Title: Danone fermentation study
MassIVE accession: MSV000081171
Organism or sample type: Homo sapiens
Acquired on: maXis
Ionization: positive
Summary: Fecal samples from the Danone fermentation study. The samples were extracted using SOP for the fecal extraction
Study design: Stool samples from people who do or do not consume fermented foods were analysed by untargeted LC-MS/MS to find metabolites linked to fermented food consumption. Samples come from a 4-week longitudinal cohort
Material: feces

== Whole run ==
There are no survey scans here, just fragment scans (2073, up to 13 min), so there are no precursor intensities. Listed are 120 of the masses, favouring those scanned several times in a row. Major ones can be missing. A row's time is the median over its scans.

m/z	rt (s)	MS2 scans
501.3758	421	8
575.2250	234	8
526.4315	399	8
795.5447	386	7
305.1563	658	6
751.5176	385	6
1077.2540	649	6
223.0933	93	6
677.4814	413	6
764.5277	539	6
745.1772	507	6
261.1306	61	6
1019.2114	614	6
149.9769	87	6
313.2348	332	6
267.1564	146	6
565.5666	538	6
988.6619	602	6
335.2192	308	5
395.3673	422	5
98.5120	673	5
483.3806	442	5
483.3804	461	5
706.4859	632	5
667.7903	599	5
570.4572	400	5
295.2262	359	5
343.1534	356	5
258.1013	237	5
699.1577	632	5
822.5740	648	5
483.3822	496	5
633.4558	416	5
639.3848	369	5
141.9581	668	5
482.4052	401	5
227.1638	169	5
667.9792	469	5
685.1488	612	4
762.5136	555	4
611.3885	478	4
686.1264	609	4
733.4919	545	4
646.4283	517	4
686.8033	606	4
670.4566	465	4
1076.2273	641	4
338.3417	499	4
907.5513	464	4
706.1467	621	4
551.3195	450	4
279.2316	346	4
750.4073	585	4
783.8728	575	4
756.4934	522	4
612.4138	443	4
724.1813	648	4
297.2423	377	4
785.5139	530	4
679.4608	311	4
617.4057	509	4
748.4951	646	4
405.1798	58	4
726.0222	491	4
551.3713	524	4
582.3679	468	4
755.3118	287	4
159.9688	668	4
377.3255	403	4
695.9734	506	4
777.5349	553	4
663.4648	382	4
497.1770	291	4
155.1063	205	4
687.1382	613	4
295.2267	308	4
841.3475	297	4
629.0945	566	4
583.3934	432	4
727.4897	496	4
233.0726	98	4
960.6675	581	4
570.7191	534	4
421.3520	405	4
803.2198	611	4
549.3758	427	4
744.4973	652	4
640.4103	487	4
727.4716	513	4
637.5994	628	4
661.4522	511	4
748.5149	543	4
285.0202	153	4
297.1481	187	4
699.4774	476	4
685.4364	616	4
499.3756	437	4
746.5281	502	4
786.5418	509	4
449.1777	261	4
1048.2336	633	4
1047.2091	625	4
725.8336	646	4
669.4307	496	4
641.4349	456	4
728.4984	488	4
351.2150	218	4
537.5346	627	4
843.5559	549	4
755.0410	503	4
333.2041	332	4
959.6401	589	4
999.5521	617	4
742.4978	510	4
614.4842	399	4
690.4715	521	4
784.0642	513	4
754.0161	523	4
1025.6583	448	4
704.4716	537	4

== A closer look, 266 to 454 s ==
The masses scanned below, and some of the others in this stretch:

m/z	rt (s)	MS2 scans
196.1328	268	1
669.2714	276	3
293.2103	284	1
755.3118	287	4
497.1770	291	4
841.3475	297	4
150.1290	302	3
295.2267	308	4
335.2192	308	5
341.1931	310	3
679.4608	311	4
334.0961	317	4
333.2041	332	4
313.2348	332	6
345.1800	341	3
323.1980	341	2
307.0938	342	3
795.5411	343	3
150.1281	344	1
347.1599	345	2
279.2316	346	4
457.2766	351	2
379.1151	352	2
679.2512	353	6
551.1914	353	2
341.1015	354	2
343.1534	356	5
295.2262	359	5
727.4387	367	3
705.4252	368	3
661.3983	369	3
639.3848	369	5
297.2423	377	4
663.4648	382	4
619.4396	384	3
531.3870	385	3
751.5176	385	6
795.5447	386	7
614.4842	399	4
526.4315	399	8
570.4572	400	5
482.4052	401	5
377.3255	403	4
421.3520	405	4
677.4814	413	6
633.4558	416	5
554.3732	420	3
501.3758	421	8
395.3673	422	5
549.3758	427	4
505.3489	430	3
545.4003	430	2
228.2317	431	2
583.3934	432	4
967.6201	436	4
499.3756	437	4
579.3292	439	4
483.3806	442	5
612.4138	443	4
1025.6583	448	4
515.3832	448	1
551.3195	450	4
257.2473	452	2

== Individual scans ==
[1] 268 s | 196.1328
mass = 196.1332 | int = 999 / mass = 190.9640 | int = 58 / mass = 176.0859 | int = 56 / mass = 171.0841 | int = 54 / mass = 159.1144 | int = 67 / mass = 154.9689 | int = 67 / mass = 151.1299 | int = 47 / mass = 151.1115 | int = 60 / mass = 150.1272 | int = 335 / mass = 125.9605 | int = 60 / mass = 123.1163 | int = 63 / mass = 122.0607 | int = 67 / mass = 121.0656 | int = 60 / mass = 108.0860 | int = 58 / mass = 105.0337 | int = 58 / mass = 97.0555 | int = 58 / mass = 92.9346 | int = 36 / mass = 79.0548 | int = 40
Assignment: Composition C11H18NO2+; not identified further. (p = 0.97).
Peaks: m/z 79.0548 C6H7+; m/z 105.0337 C7H5O+; m/z 121.0656 C8H9O+ (C3H9NO lost); m/z 122.0607 C7H8NO+ (C4H10O lost); m/z 123.1163 C9H15+ (C2H3NO2 lost); m/z 150.1272 C10H16N+ (CH2O2 lost); m/z 151.1115 C10H15O+ (CH3NO lost); m/z 196.1332 C11H18NO2+ (precursor)

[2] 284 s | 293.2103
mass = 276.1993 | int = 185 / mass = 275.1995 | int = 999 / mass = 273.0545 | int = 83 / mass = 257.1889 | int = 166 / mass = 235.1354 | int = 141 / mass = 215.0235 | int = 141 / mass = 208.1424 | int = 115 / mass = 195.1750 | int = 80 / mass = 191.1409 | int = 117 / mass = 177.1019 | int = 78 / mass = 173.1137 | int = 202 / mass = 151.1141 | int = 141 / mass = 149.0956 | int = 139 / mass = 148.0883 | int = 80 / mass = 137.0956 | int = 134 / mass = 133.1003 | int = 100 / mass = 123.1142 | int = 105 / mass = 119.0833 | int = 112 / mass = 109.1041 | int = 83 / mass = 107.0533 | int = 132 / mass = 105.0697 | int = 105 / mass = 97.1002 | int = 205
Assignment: Composition C18H29O3+; not identified further. (p = 0.99).
Peaks: m/z 97.1002 C7H13+; m/z 105.0697 C8H9+; m/z 133.1003 C10H13+; m/z 137.0956 C9H13O+; m/z 149.0956 C10H13O+; m/z 195.1750 C13H23O+ (C5H6O2 lost); m/z 257.1889 C18H25O+ (2 H2O lost); m/z 275.1995 C18H27O2+ (H2O lost)

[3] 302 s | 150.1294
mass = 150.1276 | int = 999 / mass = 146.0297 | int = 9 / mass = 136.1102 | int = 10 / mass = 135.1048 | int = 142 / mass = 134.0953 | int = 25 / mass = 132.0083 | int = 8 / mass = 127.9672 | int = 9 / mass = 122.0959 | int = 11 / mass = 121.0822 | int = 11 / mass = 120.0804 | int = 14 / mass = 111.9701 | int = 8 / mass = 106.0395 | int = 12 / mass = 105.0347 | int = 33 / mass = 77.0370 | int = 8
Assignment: Composition C10H16N+; not identified further. (p = 0.90).
Peaks: m/z 120.0804 C8H10N+ (C2H6 lost); m/z 122.0959 C8H12N+ (C2H4 lost); m/z 134.0953 C9H12N+ (CH4 lost); m/z 135.1048 C9H13N+•; m/z 150.1276 C10H16N+ (precursor)

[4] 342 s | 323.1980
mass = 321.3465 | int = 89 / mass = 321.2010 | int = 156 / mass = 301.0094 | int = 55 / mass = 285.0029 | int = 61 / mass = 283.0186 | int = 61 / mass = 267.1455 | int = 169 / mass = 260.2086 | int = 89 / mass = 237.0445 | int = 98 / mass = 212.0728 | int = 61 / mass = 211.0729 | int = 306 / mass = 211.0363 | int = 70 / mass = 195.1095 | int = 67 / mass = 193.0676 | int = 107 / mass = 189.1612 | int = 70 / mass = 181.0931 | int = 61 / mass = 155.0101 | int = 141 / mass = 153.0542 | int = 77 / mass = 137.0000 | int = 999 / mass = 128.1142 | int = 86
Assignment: Ion formula probably C15H32O5P+. (p = 0.70).
Peaks: m/z 137.0000 C3H6O4P+; m/z 155.0101 C3H8O5P+; m/z 211.0729 C7H16O5P+
Possible structures for C15H31O5P [M+H]+ (probability): (1-dodecoxy-1-oxopropan-2-yl)phosphonic acid, CCCCCCCCCCCCOC(=O)C(C)P(=O)(O)O, p=0.25; butyl 3-dibutoxyphosphorylpropanoate, CCCCOC(=O)CCP(=O)(OCCCC)OCCCC, p=0.07; (3-dodecoxy-3-oxopropyl)phosphonic acid, CCCCCCCCCCCCOC(=O)CCP(=O)(O)O, p=0.04; butyl 3-[bis[(2-methylpropan-2-yl)oxy]phosphoryl]propanoate, CCCCOC(=O)CCP(=O)(OC(C)(C)C)OC(C)(C)C, p=0.04; 2-dihexoxyphosphorylpropanoic acid, CCCCCCOP(=O)(OCCCCCC)C(C)C(=O)O, p=0.03; not listed, p=0.57

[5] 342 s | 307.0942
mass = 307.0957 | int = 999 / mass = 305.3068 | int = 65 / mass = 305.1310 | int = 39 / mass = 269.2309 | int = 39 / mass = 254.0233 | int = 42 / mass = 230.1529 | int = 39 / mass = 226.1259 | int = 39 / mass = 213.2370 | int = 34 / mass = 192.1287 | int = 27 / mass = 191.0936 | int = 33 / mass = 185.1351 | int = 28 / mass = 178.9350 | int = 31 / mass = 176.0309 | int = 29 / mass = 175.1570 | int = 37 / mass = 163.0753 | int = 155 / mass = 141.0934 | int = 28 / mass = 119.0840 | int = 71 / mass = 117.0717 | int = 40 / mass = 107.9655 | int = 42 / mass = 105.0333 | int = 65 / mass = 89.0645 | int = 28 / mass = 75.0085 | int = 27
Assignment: Ion formula probably C17H16NaO4+.

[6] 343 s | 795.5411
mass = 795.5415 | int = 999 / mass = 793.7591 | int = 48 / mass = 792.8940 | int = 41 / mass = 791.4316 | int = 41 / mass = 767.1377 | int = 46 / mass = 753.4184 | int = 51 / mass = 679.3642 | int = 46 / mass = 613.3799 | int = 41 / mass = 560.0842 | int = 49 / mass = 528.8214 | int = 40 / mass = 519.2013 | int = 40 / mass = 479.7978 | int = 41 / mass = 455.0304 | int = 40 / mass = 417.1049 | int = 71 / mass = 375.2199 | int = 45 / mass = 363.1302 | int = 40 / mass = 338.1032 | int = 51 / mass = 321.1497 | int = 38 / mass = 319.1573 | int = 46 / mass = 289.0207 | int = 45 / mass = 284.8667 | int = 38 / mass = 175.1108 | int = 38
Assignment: Ion formula probably C39H80NaO14+. Another ion of the same compound would help confirm this.

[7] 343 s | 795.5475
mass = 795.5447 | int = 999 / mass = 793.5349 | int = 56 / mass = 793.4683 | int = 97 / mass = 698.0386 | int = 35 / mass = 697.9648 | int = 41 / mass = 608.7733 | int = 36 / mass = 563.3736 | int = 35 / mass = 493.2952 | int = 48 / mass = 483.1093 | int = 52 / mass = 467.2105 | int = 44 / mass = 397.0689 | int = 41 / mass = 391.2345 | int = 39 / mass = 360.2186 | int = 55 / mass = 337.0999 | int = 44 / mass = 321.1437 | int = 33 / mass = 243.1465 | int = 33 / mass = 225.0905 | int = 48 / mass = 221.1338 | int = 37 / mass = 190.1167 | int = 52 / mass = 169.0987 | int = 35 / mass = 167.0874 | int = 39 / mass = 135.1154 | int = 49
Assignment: Ion formula probably C39H80NaO14+. Another ion of the same compound would help confirm this.

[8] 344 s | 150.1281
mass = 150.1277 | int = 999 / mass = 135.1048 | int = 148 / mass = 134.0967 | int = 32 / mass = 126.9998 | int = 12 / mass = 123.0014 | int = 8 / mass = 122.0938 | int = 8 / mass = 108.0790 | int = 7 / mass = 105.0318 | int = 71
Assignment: Ion formula probably C10H16N+. A better scan would help confirm this. (p = 0.84).
Peaks: m/z 134.0967 C9H12N+ (CH4 lost); m/z 135.1048 C9H13N+•; m/z 150.1277 C10H16N+ (precursor)

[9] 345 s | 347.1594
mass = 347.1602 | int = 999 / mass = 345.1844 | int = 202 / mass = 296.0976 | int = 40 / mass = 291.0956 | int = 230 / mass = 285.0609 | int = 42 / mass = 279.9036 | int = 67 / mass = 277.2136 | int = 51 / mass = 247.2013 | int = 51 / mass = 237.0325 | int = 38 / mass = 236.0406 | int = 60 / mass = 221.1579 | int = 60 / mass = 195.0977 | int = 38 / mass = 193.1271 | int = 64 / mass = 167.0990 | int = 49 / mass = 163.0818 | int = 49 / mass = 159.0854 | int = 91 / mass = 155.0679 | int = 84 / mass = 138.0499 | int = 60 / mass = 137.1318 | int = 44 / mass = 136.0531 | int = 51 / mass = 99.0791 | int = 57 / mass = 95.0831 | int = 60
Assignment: Ion formula probably C14H29NaO6P+. A better scan would help confirm this.

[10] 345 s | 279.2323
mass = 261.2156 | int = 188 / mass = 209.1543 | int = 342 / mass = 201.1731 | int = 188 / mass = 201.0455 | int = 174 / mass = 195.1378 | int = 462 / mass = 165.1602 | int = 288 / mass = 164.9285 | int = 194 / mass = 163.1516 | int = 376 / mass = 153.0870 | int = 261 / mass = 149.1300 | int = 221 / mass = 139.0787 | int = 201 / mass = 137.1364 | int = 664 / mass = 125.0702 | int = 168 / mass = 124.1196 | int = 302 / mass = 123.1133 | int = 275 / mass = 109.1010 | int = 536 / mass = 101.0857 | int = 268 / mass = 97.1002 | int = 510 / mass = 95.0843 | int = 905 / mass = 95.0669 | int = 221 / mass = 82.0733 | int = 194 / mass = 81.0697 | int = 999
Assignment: Low-mass fragments fit 109.1010 C8H13+, 97.1002 C7H13+, 81.0697 C6H9+.

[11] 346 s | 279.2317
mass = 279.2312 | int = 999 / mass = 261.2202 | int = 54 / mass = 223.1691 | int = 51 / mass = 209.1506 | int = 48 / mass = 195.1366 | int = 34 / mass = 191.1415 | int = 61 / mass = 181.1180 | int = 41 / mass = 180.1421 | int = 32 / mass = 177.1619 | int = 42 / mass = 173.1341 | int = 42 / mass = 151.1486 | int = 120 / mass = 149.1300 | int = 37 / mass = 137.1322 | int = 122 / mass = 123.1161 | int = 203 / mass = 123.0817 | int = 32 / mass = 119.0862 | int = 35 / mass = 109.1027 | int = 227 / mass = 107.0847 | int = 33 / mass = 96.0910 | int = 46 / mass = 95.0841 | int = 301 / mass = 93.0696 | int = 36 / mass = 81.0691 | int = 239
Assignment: Composition C18H31O2+; not identified further.

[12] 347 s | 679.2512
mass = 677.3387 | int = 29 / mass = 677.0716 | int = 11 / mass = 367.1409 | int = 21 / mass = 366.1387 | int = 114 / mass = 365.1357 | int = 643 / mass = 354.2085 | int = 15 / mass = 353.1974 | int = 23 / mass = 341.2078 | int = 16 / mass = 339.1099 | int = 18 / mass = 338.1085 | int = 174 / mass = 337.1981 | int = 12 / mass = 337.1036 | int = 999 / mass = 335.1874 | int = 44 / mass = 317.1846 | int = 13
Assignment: Ion formula probably C38H40NaO10+. Another ion of the same compound would help confirm this. (p = 0.65).
Peaks: m/z 337.1036 C18H18NaO5+; m/z 365.1357 C20H22NaO5+

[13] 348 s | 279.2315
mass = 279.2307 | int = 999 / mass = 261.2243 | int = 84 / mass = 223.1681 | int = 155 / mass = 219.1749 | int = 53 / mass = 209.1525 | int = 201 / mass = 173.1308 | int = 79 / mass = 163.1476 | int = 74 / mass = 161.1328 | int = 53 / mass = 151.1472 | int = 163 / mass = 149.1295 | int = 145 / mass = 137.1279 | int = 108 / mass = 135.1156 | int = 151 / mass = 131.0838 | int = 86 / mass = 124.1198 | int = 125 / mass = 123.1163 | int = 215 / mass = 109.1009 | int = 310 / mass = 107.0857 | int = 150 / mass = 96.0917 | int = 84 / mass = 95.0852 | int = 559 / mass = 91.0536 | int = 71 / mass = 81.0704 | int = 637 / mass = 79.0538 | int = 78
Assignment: Likely the lipid FA 18:3 (C18H30O2, [M+H]+). (p = 0.79).
Peaks: m/z 79.0538 C6H7+; m/z 81.0704 C6H9+; m/z 91.0536 C7H7+; m/z 95.0852 C7H11+; m/z 107.0857 C8H11+; m/z 109.1009 C8H13+; m/z 123.1163 C9H15+; m/z 151.1472 C11H19+; m/z 161.1328 C12H17+; m/z 163.1476 C12H19+; m/z 209.1525 C13H21O2+ (C5H10 lost); m/z 219.1749 C15H23O+ (C3H8O lost); m/z 223.1681 C14H23O2+ (C4H8 lost); m/z 279.2307 C18H31O2+ (precursor)

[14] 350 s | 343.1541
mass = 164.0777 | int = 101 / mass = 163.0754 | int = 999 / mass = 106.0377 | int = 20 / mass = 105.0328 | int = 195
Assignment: Likely Di(propylene glycol) dibenzoate, CC(COCC(C)OC(=O)c1ccccc1)OC(=O)c1ccccc1 or a close isomer (C20H22O5, [M+H]+). (p = 0.84).
Peaks: m/z 105.0328 C7H5O+; m/z 163.0754 C10H11O2+
Possible structures for C20H22O5 [M+H]+ (probability): Di(propylene glycol) dibenzoate, CC(COCC(C)OC(=O)c1ccccc1)OC(=O)c1ccccc1, p=0.34; 2-(2-benzoyloxypropoxy)propyl benzoate, CC(COC(=O)c1ccccc1)OCC(C)OC(=O)c1ccccc1, p=0.11; 3-(3-benzoyloxypropoxy)propyl benzoate, O=C(OCCCOCCCOC(=O)c1ccccc1)c1ccccc1, p=0.10; 2-(1-benzoyloxypropan-2-yloxy)propyl benzoate, CC(COC(=O)c1ccccc1)OC(C)COC(=O)c1ccccc1, p=0.09; not listed, p=0.36

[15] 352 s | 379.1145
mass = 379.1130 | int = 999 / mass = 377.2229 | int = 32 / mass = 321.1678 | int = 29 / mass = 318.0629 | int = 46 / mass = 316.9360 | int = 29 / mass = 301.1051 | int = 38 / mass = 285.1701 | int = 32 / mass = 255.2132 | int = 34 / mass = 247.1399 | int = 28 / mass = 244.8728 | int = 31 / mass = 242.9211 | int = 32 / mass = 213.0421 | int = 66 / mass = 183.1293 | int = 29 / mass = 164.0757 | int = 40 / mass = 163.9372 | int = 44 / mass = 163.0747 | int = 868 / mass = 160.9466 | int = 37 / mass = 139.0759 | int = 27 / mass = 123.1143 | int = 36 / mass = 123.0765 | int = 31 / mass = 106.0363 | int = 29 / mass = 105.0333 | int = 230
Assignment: Ion formula probably C20H20NaO6+. A better scan would help confirm this. (p = 0.81).
Peaks: m/z 105.0333 C7H5O+; m/z 163.0747 C10H11O2+; m/z 379.1130 C20H20NaO6+ (precursor)

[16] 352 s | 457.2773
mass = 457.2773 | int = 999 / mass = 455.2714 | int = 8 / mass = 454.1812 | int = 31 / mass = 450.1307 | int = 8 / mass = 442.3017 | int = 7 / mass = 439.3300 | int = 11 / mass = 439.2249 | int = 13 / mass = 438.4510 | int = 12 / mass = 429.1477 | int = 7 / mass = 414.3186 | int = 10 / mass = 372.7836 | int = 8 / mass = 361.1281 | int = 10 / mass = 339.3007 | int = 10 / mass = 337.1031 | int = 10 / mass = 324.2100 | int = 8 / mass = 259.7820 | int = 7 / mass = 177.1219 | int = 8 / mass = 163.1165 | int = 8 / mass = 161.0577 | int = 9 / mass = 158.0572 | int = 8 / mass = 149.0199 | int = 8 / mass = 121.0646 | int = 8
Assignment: Ion formula probably C22H42NaO8+. Another ion of the same compound would help confirm this.

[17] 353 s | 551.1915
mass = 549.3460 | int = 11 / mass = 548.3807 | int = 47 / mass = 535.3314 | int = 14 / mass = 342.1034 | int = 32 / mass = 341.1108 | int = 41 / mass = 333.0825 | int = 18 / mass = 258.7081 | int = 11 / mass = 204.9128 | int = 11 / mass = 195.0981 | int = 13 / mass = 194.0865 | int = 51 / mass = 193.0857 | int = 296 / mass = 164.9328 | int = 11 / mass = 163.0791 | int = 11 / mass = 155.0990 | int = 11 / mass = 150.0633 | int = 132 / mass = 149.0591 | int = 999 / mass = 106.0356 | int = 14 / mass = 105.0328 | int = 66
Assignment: Likely formula C30H30O10 ([M+H]+, ion C30H31O10+). A better scan would help confirm this. (p = 0.78).
Peaks: m/z 105.0328 C7H5O+; m/z 149.0591 C9H9O2+; m/z 193.0857 C11H13O3+
Possible structures for C30H30O10 [M+H]+ (probability): O=C(OCCOCCOC(=O)c1ccccc1C(=O)OCCOCCOC(=O)c1ccccc1)c1ccccc1 (in silico), p=0.14; not listed, p=0.86

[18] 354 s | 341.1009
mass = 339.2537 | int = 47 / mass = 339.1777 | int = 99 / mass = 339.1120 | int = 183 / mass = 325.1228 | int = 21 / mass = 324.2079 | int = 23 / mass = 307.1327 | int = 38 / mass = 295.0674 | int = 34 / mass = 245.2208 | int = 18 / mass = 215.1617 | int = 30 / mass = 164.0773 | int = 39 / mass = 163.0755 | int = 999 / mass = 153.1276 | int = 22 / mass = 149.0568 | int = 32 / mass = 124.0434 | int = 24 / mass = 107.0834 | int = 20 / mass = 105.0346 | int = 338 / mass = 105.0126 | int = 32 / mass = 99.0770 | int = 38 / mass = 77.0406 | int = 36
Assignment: Ion formula probably C19H17O6+. A better scan would help confirm this. (p = 0.84).
Peaks: m/z 163.0755 C10H11O2+

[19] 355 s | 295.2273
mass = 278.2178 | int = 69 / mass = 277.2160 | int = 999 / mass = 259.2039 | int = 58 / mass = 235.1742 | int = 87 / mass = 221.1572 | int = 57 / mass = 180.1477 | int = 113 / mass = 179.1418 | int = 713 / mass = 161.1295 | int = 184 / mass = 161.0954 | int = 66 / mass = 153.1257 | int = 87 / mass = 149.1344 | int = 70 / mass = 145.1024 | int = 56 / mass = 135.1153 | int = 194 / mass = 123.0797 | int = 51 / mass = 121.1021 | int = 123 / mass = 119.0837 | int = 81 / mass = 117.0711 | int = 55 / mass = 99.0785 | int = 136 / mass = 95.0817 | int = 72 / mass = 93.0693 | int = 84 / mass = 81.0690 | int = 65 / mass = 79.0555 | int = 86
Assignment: Composition C18H31O3+; not identified further. A better scan would help confirm this. (p = 0.98).
Peaks: m/z 81.0690 C6H9+; m/z 93.0693 C7H9+; m/z 123.0797 C8H11O+; m/z 161.0954 C11H13O+; m/z 179.1418 C12H19O+; m/z 259.2039 C18H27O+ (2 H2O lost); m/z 277.2160 C18H29O2+ (H2O lost)

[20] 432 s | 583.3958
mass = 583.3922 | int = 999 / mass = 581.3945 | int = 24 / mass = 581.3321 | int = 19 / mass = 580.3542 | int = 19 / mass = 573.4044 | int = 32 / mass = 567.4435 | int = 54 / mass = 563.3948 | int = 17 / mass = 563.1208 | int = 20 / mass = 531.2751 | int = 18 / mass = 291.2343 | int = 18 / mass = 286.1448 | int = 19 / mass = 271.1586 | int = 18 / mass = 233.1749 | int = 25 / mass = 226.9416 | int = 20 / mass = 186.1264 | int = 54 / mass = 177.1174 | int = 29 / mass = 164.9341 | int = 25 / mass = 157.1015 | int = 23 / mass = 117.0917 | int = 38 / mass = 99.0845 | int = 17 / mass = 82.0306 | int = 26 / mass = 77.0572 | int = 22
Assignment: Ion formula probably C34H56NaO6+. Another ion of the same compound would help confirm this.

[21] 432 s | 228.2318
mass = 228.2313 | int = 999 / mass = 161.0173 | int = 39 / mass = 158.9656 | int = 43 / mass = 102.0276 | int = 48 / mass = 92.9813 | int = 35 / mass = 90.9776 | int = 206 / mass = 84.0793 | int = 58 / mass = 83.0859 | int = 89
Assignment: Composition C14H30NO+; not identified further. A better scan would help confirm this.

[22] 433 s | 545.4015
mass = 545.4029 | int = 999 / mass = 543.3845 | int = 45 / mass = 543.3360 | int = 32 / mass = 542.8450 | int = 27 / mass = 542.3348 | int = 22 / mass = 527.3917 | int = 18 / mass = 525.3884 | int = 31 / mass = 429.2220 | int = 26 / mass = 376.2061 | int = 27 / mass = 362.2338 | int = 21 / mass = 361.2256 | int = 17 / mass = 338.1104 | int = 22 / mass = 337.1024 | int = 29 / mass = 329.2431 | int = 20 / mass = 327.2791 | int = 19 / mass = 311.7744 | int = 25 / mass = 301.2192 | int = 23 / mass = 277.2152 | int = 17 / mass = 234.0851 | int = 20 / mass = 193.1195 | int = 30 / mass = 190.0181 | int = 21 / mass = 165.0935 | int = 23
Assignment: Ion formula probably C28H58NaO8+. Another ion of the same compound would help confirm this.

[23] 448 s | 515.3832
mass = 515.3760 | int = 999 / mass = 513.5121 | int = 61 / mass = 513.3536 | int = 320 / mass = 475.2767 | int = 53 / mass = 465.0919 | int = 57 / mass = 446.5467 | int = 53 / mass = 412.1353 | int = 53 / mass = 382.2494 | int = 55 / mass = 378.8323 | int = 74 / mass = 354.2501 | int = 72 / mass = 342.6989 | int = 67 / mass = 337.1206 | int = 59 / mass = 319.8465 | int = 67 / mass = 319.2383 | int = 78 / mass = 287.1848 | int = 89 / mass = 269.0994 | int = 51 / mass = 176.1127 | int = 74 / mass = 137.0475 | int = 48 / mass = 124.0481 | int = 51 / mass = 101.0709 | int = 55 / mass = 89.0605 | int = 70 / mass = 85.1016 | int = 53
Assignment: Low-mass fragments fit 101.0709 C4H9N2O+, 89.0605 C4H9O2+, 85.1016 C6H13+. Possible markers: 89.0605 (polyethylene glycol unit).

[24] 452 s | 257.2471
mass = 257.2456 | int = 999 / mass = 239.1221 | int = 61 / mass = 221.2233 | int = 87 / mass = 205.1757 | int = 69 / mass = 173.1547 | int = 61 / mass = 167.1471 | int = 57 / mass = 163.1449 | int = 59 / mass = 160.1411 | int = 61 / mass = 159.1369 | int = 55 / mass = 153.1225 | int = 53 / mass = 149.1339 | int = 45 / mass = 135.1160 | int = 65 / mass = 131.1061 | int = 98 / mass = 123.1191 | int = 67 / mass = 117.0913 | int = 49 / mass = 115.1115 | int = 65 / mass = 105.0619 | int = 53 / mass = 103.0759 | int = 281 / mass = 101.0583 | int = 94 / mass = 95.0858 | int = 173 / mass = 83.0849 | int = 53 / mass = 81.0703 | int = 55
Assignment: Likely formula C16H32O2 ([M+H]+, ion C16H33O2+). (p = 0.98). Likely class: Fatty Acyls.
Peaks: m/z 81.0703 C6H9+; m/z 83.0849 C6H11+; m/z 95.0858 C7H11+; m/z 103.0759 C5H11O2+; m/z 115.1115 C7H15O+; m/z 117.0913 C6H13O2+; m/z 131.1061 C7H15O2+; m/z 135.1160 C10H15+; m/z 159.1369 C9H19O2+ (C7H14 lost); m/z 257.2456 C16H33O2+ (precursor)
Possible structures for C16H32O2 [M+H]+ (probability): Methyl pentadecanoate, CCCCCCCCCCCCCCC(=O)OC, p=0.47; Tetradecyl acetate, CCCCCCCCCCCCCCOC(C)=O, p=0.03; not listed, p=0.50

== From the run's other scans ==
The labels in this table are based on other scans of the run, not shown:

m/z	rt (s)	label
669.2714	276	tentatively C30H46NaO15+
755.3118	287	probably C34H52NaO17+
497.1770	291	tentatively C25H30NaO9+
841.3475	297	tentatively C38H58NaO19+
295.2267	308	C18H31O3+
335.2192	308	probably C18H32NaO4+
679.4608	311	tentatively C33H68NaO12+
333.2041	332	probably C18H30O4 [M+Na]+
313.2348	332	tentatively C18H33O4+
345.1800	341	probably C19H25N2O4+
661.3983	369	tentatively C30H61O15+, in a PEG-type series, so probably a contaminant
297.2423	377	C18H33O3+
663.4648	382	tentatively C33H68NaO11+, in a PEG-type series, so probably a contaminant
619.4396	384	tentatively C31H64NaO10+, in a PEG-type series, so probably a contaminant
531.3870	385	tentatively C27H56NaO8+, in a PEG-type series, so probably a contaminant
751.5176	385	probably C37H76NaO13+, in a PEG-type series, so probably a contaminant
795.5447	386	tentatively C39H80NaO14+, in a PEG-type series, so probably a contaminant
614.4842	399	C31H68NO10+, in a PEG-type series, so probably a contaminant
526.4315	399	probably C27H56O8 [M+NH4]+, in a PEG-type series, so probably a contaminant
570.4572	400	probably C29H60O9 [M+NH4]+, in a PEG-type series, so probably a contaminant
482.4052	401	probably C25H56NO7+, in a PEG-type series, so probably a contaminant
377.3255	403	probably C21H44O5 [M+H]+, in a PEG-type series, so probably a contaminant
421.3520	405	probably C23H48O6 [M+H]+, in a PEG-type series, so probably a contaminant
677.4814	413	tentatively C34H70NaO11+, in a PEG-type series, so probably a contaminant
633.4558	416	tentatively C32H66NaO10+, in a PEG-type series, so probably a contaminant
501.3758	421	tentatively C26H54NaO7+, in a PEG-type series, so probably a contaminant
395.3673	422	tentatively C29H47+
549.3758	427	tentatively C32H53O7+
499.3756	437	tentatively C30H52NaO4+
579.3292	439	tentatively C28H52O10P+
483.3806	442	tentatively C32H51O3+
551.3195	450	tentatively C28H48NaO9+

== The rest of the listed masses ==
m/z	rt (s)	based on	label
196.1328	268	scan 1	C11H18NO2+
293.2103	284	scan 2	C18H29O3+
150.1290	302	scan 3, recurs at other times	C10H16N+ (perhaps background, or a peak's tail)
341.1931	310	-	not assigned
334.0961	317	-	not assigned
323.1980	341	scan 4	tentatively C15H32O5P+
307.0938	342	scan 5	tentatively C17H16NaO4+
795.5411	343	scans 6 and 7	tentatively C39H80NaO14+
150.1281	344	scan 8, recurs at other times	tentatively C10H16N+ (perhaps background, or a peak's tail)
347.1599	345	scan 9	tentatively C14H29NaO6P+
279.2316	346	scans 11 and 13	likely FA 18:3, C18H30O2 [M+H]+
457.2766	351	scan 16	tentatively C22H42NaO8+
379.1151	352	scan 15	tentatively C20H20NaO6+
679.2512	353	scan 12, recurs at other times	tentatively C38H40NaO10+ (perhaps background, or a peak's tail)
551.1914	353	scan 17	probably C30H30O10 [M+H]+
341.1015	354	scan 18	tentatively C19H17O6+
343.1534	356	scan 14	likely Di(propylene glycol) dibenzoate or an isomer, C20H22O5 [M+H]+, usually a lab contaminant
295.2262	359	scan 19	probably C18H31O3+
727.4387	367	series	probably an ethoxylated polymer, in a series 44.026 Da apart in neutral mass
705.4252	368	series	probably an ethoxylated polymer, in a series 44.026 Da apart in neutral mass
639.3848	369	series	probably an ethoxylated polymer, in a series 44.026 Da apart in neutral mass
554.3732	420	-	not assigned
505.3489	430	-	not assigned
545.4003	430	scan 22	tentatively C28H58NaO8+, in a PEG-type series, so probably a contaminant
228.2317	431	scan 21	probably C14H30NO+
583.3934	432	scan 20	tentatively C34H56NaO6+
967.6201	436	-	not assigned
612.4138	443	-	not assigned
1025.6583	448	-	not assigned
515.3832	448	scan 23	not assigned
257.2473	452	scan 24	probably C16H32O2 [M+H]+